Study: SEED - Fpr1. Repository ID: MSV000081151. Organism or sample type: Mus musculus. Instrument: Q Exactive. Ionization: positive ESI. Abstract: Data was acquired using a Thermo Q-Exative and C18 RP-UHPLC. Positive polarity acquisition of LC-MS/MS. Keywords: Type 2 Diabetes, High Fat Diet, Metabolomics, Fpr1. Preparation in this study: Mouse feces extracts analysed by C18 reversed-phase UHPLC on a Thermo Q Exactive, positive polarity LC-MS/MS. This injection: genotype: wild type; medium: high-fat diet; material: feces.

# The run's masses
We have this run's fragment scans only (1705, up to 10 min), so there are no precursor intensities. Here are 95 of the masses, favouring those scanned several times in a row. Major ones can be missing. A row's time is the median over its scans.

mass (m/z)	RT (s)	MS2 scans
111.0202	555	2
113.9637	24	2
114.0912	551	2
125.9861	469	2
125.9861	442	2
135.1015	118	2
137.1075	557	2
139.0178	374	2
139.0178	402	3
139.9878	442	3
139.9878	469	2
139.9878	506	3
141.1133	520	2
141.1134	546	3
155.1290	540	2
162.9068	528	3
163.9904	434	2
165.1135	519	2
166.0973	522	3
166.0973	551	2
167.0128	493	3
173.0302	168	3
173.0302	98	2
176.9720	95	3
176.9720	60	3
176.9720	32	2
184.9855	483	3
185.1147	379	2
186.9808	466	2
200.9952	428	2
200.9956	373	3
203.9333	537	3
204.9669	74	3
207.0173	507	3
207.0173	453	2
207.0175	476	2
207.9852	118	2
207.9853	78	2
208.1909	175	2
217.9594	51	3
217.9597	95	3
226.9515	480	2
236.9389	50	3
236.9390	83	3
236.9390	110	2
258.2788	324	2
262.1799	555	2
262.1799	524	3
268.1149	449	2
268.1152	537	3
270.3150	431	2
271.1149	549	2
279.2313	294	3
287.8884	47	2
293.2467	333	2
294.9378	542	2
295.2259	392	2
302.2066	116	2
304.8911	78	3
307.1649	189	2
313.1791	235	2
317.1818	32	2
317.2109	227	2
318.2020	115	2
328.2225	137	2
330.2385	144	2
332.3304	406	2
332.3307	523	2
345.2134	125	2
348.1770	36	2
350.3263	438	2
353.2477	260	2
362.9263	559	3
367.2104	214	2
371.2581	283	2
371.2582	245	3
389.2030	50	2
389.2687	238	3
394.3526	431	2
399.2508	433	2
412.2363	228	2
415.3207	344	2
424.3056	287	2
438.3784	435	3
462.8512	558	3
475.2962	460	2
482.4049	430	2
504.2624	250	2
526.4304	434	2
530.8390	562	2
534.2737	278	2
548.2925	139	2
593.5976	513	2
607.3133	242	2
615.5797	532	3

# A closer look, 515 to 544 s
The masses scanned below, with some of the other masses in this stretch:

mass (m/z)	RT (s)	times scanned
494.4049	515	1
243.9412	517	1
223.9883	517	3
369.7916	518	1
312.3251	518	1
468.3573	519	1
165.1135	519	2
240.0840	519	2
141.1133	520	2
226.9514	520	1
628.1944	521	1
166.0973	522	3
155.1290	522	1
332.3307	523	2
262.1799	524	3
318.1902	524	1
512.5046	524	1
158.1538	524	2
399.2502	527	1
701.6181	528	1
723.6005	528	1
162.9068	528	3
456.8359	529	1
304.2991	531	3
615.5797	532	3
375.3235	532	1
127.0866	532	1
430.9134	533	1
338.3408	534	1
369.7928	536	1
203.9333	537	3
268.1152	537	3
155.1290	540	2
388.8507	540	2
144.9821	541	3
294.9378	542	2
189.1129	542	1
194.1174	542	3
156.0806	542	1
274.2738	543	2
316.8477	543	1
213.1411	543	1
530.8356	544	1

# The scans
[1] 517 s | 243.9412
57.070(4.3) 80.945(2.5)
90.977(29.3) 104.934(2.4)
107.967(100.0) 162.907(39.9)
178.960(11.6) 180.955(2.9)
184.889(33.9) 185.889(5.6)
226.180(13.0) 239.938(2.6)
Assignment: Reads as inorganic or metal-containing ion. Confidence 0.80.

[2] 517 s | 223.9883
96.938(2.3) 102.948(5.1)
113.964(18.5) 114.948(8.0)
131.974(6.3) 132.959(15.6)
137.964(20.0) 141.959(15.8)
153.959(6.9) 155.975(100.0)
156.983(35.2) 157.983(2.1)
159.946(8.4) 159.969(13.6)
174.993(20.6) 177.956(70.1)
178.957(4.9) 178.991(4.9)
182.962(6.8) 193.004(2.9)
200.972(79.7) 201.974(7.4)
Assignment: Reads as inorganic or metal-containing ion. Confidence 0.80.

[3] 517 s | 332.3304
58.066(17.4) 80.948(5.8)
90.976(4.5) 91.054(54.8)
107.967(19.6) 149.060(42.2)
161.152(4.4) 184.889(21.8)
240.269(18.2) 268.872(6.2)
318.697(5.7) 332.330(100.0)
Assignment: [M]+ of C23H42N: Benzyl-dimethyl-tetradecylammonium, CCCCCCCCCCCCCC[N+](C)(C)Cc1ccccc1, or an isomer much like it.

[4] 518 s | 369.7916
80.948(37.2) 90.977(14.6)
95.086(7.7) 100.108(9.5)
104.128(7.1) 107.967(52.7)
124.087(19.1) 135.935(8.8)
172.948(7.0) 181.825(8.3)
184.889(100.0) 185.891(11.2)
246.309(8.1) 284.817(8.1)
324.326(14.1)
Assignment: Reads as inorganic or metal-containing ion. Confidence 0.80.

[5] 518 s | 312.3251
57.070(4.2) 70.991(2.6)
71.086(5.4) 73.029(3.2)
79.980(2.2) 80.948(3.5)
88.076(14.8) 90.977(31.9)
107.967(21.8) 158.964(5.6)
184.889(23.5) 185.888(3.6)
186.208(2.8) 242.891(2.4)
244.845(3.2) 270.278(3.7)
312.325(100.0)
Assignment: Best ion formula, uncertain: C20H42NO+.

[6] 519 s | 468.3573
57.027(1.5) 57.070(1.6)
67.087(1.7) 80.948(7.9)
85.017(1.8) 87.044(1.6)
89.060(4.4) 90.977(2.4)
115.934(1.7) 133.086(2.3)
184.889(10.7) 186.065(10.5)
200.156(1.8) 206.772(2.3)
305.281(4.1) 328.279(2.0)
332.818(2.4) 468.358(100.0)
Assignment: Small ions: 133.086 C6H13O3+, 89.060 C4H9O2+, 87.044 C4H7O2+, 57.070 C4H9+. Commonly read as 133.086 (polyethylene glycol unit), 89.060 (polyethylene glycol unit), though other structures fit.

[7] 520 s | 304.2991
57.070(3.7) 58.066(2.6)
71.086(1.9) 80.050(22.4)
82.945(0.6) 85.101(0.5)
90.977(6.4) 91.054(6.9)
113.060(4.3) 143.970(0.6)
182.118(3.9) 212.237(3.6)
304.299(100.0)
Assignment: Tentatively Benzododecinium, CCCCCCCCCCCC[N+](C)(C)Cc1ccccc1 or a related isomer (C21H38N, [M]+). Confidence 0.51.
Annotated peaks: 57.070: C4H9+; 58.066: C3H8N+; 71.086: C5H11+; 80.050: C5H6N+; 91.054: C7H7+; 212.237: C14H30N+ loss of C7H8; 304.299: precursor

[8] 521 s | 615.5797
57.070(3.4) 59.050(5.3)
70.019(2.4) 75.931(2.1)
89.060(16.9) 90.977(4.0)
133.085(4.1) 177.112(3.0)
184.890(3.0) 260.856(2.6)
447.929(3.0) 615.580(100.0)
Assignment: Likely CCCCCCCCCCCCCCCCCC(=O)NCCNC(=O)CCCCCCCCCCCCCCCCC or a close isomer (C38H76N2O2, [M+Na]+). This ion alone may not settle the call. Confidence 0.71.
Annotated peaks: 57.070: C4H9+; 59.050: C3H7O+; 615.580: precursor

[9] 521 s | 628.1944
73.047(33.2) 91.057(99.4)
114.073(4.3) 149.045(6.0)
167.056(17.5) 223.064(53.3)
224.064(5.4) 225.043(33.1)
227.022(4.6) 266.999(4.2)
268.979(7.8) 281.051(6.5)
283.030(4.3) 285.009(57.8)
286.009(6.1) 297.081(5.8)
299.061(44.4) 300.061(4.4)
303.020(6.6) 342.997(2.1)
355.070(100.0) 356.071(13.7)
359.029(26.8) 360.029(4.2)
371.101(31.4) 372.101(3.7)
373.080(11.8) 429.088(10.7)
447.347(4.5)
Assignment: Reads as siloxane background ion. Confidence 0.95.

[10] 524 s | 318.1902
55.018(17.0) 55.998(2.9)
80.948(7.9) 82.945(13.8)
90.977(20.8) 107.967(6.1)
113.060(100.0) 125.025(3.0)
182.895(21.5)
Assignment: Ion C15H28NO6+, likely [M+NH4]+ of C15H24O6; structure open. Confidence 0.95.
Ranked candidates for C15H24O6 [M+NH4]+: 37% 2-[2-(2-prop-2-enoyloxypropoxy)propoxy]propyl prop-2-enoate, C=CC(=O)OCC(C)OCC(C)OCC(C)OC(=O)C=C; 13% C=CC(=O)OCC(C)OCC(C)OC(C)COC(=O)C=C; 8% C=CC(=O)OC(C)COCC(C)OCC(C)OC(=O)C=C; 3% C=CC(=O)OCC(C)OC(C)COCC(C)OC(=O)C=C; 3% 3-[3-(3-prop-2-enoyloxypropoxy)propoxy]propyl prop-2-enoate, C=CC(=O)OCCCOCCCOCCCOC(=O)C=C; 36% something else
Annotated peaks: 55.018: C3H3O+; 113.060: C6H9O2+

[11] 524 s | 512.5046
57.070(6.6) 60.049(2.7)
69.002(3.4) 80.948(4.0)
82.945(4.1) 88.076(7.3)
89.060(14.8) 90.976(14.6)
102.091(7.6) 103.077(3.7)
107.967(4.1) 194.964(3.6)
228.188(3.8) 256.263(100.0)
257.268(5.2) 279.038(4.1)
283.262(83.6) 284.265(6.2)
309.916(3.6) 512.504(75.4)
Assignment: Composition C32H66NO3+; not identified further. A better scan would help confirm this. Confidence 0.91.
Annotated peaks: 57.070: C4H9+; 256.263: C16H34NO+; 283.262: C18H35O2+; 512.504: precursor

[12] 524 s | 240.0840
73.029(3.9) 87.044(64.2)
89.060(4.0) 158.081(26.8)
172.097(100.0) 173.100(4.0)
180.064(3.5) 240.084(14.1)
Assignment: Best ion formula, uncertain: C9H15NNaO5+. This ion alone may not settle the call. Confidence 0.82.
Annotated peaks: 87.044: C4H7O2+ loss of C5H8NNaO3; 89.060: C4H9O2+ loss of C5H6NNaO3; 158.081: C7H12NO3+ loss of C2H3NaO2; 172.097: C8H14NO3+ loss of CHNaO2; 240.084: precursor

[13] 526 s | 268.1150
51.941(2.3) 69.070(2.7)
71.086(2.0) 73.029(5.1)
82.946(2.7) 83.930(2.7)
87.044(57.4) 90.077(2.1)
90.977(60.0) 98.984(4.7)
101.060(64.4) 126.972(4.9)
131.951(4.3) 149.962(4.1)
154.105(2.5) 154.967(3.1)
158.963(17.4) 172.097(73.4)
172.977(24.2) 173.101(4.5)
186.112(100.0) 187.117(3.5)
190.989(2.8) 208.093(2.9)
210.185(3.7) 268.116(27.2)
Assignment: Ion C11H19NNaO5+, likely [M+Na]+ of C11H19NO5; structure open. This ion alone may not settle the call. Confidence 0.73.
Annotated peaks: 73.029: C3H5O2+ loss of C8H14NNaO3; 87.044: C4H7O2+ loss of C7H12NNaO3; 101.060: C5H9O2+ loss of C6H10NNaO3; 172.097: C8H14NO3+ loss of C3H5NaO2; 186.112: C9H16NO3+ loss of C2H3NaO2; 268.116: precursor

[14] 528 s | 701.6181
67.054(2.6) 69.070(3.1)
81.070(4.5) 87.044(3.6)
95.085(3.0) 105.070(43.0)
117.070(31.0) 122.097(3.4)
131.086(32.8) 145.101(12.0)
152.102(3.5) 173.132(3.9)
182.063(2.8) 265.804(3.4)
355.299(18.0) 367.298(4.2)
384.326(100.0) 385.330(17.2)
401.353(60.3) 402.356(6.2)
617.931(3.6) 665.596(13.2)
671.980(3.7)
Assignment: Tentatively CCCCCCC(O)CCCCCCCCCCC(=O)NCc1cccc(CNC(=O)CCCCCCCCCCC(O)CCCCCC)c1 or a related isomer (C44H80N2O4, [M+H]+). Confidence 0.52.
Annotated peaks: 81.070: C6H9+; 105.070: C8H9+; 117.070: C9H9+; 131.086: C10H11+; 145.101: C11H13+; 355.299: C25H39O+; 367.298: C26H39O+; 384.326: C26H42NO+; 401.353: C26H45N2O+; 665.596: C44H77N2O2+ loss of 2 H2O

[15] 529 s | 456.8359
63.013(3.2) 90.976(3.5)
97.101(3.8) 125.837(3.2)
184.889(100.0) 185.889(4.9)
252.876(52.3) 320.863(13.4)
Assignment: Reads as inorganic or metal-containing ion. Confidence 0.80.

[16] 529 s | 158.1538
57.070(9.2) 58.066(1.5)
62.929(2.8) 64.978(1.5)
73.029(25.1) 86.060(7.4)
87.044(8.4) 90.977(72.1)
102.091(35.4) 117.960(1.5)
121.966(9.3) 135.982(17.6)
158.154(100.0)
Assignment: Best ion formula, uncertain: C9H20NO+.

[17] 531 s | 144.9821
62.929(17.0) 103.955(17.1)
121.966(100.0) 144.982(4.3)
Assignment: Reads as inorganic or metal-containing ion. Confidence 0.80.

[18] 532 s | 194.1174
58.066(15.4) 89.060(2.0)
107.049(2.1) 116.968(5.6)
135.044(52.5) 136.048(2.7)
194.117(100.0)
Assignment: [M]+ of C11H16NO2; best candidate, uncertain: (4-carboxyphenyl)methyl-trimethylazanium, C[N+](C)(C)Cc1ccc(C(=O)O)cc1. Confidence 0.57.
Ranked candidates for C11H16NO2 [M]+: 57% (4-carboxyphenyl)methyl-trimethylazanium, C[N+](C)(C)Cc1ccc(C(=O)O)cc1; 6% (3-carboxyphenyl)methyl-trimethylazanium, C[N+](C)(C)Cc1cccc(C(=O)O)c1; 37% something else
Annotated peaks: 58.066: C3H8N+ loss of C8H8O2; 107.049: C7H7O+ loss of C4H9NO; 135.044: C8H7O2+ loss of C3H9N; 194.117: precursor

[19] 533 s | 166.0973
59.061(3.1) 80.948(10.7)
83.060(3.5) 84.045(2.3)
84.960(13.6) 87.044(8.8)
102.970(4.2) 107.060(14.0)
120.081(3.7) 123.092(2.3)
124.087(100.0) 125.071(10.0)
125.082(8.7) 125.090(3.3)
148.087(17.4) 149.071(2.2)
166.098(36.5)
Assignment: Ion C8H12N3O+, likely [M+H]+ of C8H11N3O; structure open. Confidence 0.85.
Ranked candidates for C8H11N3O [M+H]+: 8% N-(2,4-diaminophenyl)acetamide, CC(=O)Nc1ccc(N)cc1N; 5% CC(=O)Nc1cnc(C)nc1C (in silico); 3% N-(2,5-dimethylpyrimidin-4-yl)acetamide, CC(=O)Nc1nc(C)ncc1C (in silico); 84% something else
Annotated peaks: 107.060: C6H7N2+ loss of C2H5NO; 124.087: C6H10N3+ loss of C2H2O; 125.071: C6H9N2O+ loss of C2H3N; 148.087: C8H10N3+ loss of H2O; 166.098: precursor

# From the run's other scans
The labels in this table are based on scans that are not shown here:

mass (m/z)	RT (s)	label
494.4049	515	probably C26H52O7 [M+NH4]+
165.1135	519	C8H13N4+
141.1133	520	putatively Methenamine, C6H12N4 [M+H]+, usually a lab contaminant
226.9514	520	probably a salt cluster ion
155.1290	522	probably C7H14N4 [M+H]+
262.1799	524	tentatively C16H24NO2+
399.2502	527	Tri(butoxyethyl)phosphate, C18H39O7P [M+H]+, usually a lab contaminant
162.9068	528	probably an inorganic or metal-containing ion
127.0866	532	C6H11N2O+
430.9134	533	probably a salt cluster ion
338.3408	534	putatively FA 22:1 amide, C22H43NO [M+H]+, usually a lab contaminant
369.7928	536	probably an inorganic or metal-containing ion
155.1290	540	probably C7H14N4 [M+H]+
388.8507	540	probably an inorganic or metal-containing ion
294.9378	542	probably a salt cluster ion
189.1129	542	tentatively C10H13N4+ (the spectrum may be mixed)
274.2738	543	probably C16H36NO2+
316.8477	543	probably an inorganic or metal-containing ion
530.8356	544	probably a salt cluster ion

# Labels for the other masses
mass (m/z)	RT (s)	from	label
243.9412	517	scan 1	probably an inorganic or metal-containing ion
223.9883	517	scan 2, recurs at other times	probably an inorganic or metal-containing ion (perhaps background, or a peak's tail)
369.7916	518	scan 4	probably an inorganic or metal-containing ion
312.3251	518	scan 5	tentatively C20H42NO+
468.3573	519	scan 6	unknown
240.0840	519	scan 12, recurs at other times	tentatively C9H15NNaO5+ (perhaps background, or a peak's tail)
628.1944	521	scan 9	probably a siloxane background ion
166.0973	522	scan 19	probably C8H11N3O [M+H]+
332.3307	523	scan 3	likely Benzyl-dimethyl-tetradecylammonium or an isomer, C23H42N [M]+, usually a lab contaminant
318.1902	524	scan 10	probably C15H24O6 [M+NH4]+
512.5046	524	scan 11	probably C32H66NO3+
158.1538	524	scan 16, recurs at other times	tentatively C9H20NO+ (perhaps background, or a peak's tail)
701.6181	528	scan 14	tentatively CCCCCCC(O)CCCCCCCCCCC(=O)NCc1cccc(CNC(=O)CCCCCCCCCCC(O)CCCCCC)c1 or an isomer, C44H80N2O4 [M+H]+, usually a lab contaminant
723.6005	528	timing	probably [M+Na]+ of the molecule that gives 701.6181 (C44H80N2O4), usually a lab contaminant
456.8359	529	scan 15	probably an inorganic or metal-containing ion
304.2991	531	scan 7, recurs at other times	tentatively Benzododecinium or an isomer, C21H38N [M]+, usually a lab contaminant (perhaps background, or a peak's tail)
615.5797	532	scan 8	likely CCCCCCCCCCCCCCCCCC(=O)NCCNC(=O)CCCCCCCCCCCCCCCCC or an isomer, C38H76N2O2 [M+Na]+, usually a lab contaminant
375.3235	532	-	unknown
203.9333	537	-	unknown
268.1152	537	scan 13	probably C11H19NO5 [M+Na]+
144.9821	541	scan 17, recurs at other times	probably an inorganic or metal-containing ion (perhaps background, or a peak's tail)
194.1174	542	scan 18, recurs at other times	tentatively (4-carboxyphenyl)methyl-trimethylazanium, C11H16NO2 [M]+, usually a lab contaminant (perhaps background, or a peak's tail)
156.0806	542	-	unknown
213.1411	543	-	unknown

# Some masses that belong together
- At 528 s, 2 masses probably come from one molecule, tentatively CCCCCCC(O)CCCCCCCCCCC(=O)NCc1cccc(CNC(=O)CCCCCCCCCCC(O)CCCCCC)c1 or an isomer (C44H80N2O4), usually a lab contaminant: 701.6181 [M+H]+ and 723.6005 [M+Na]+.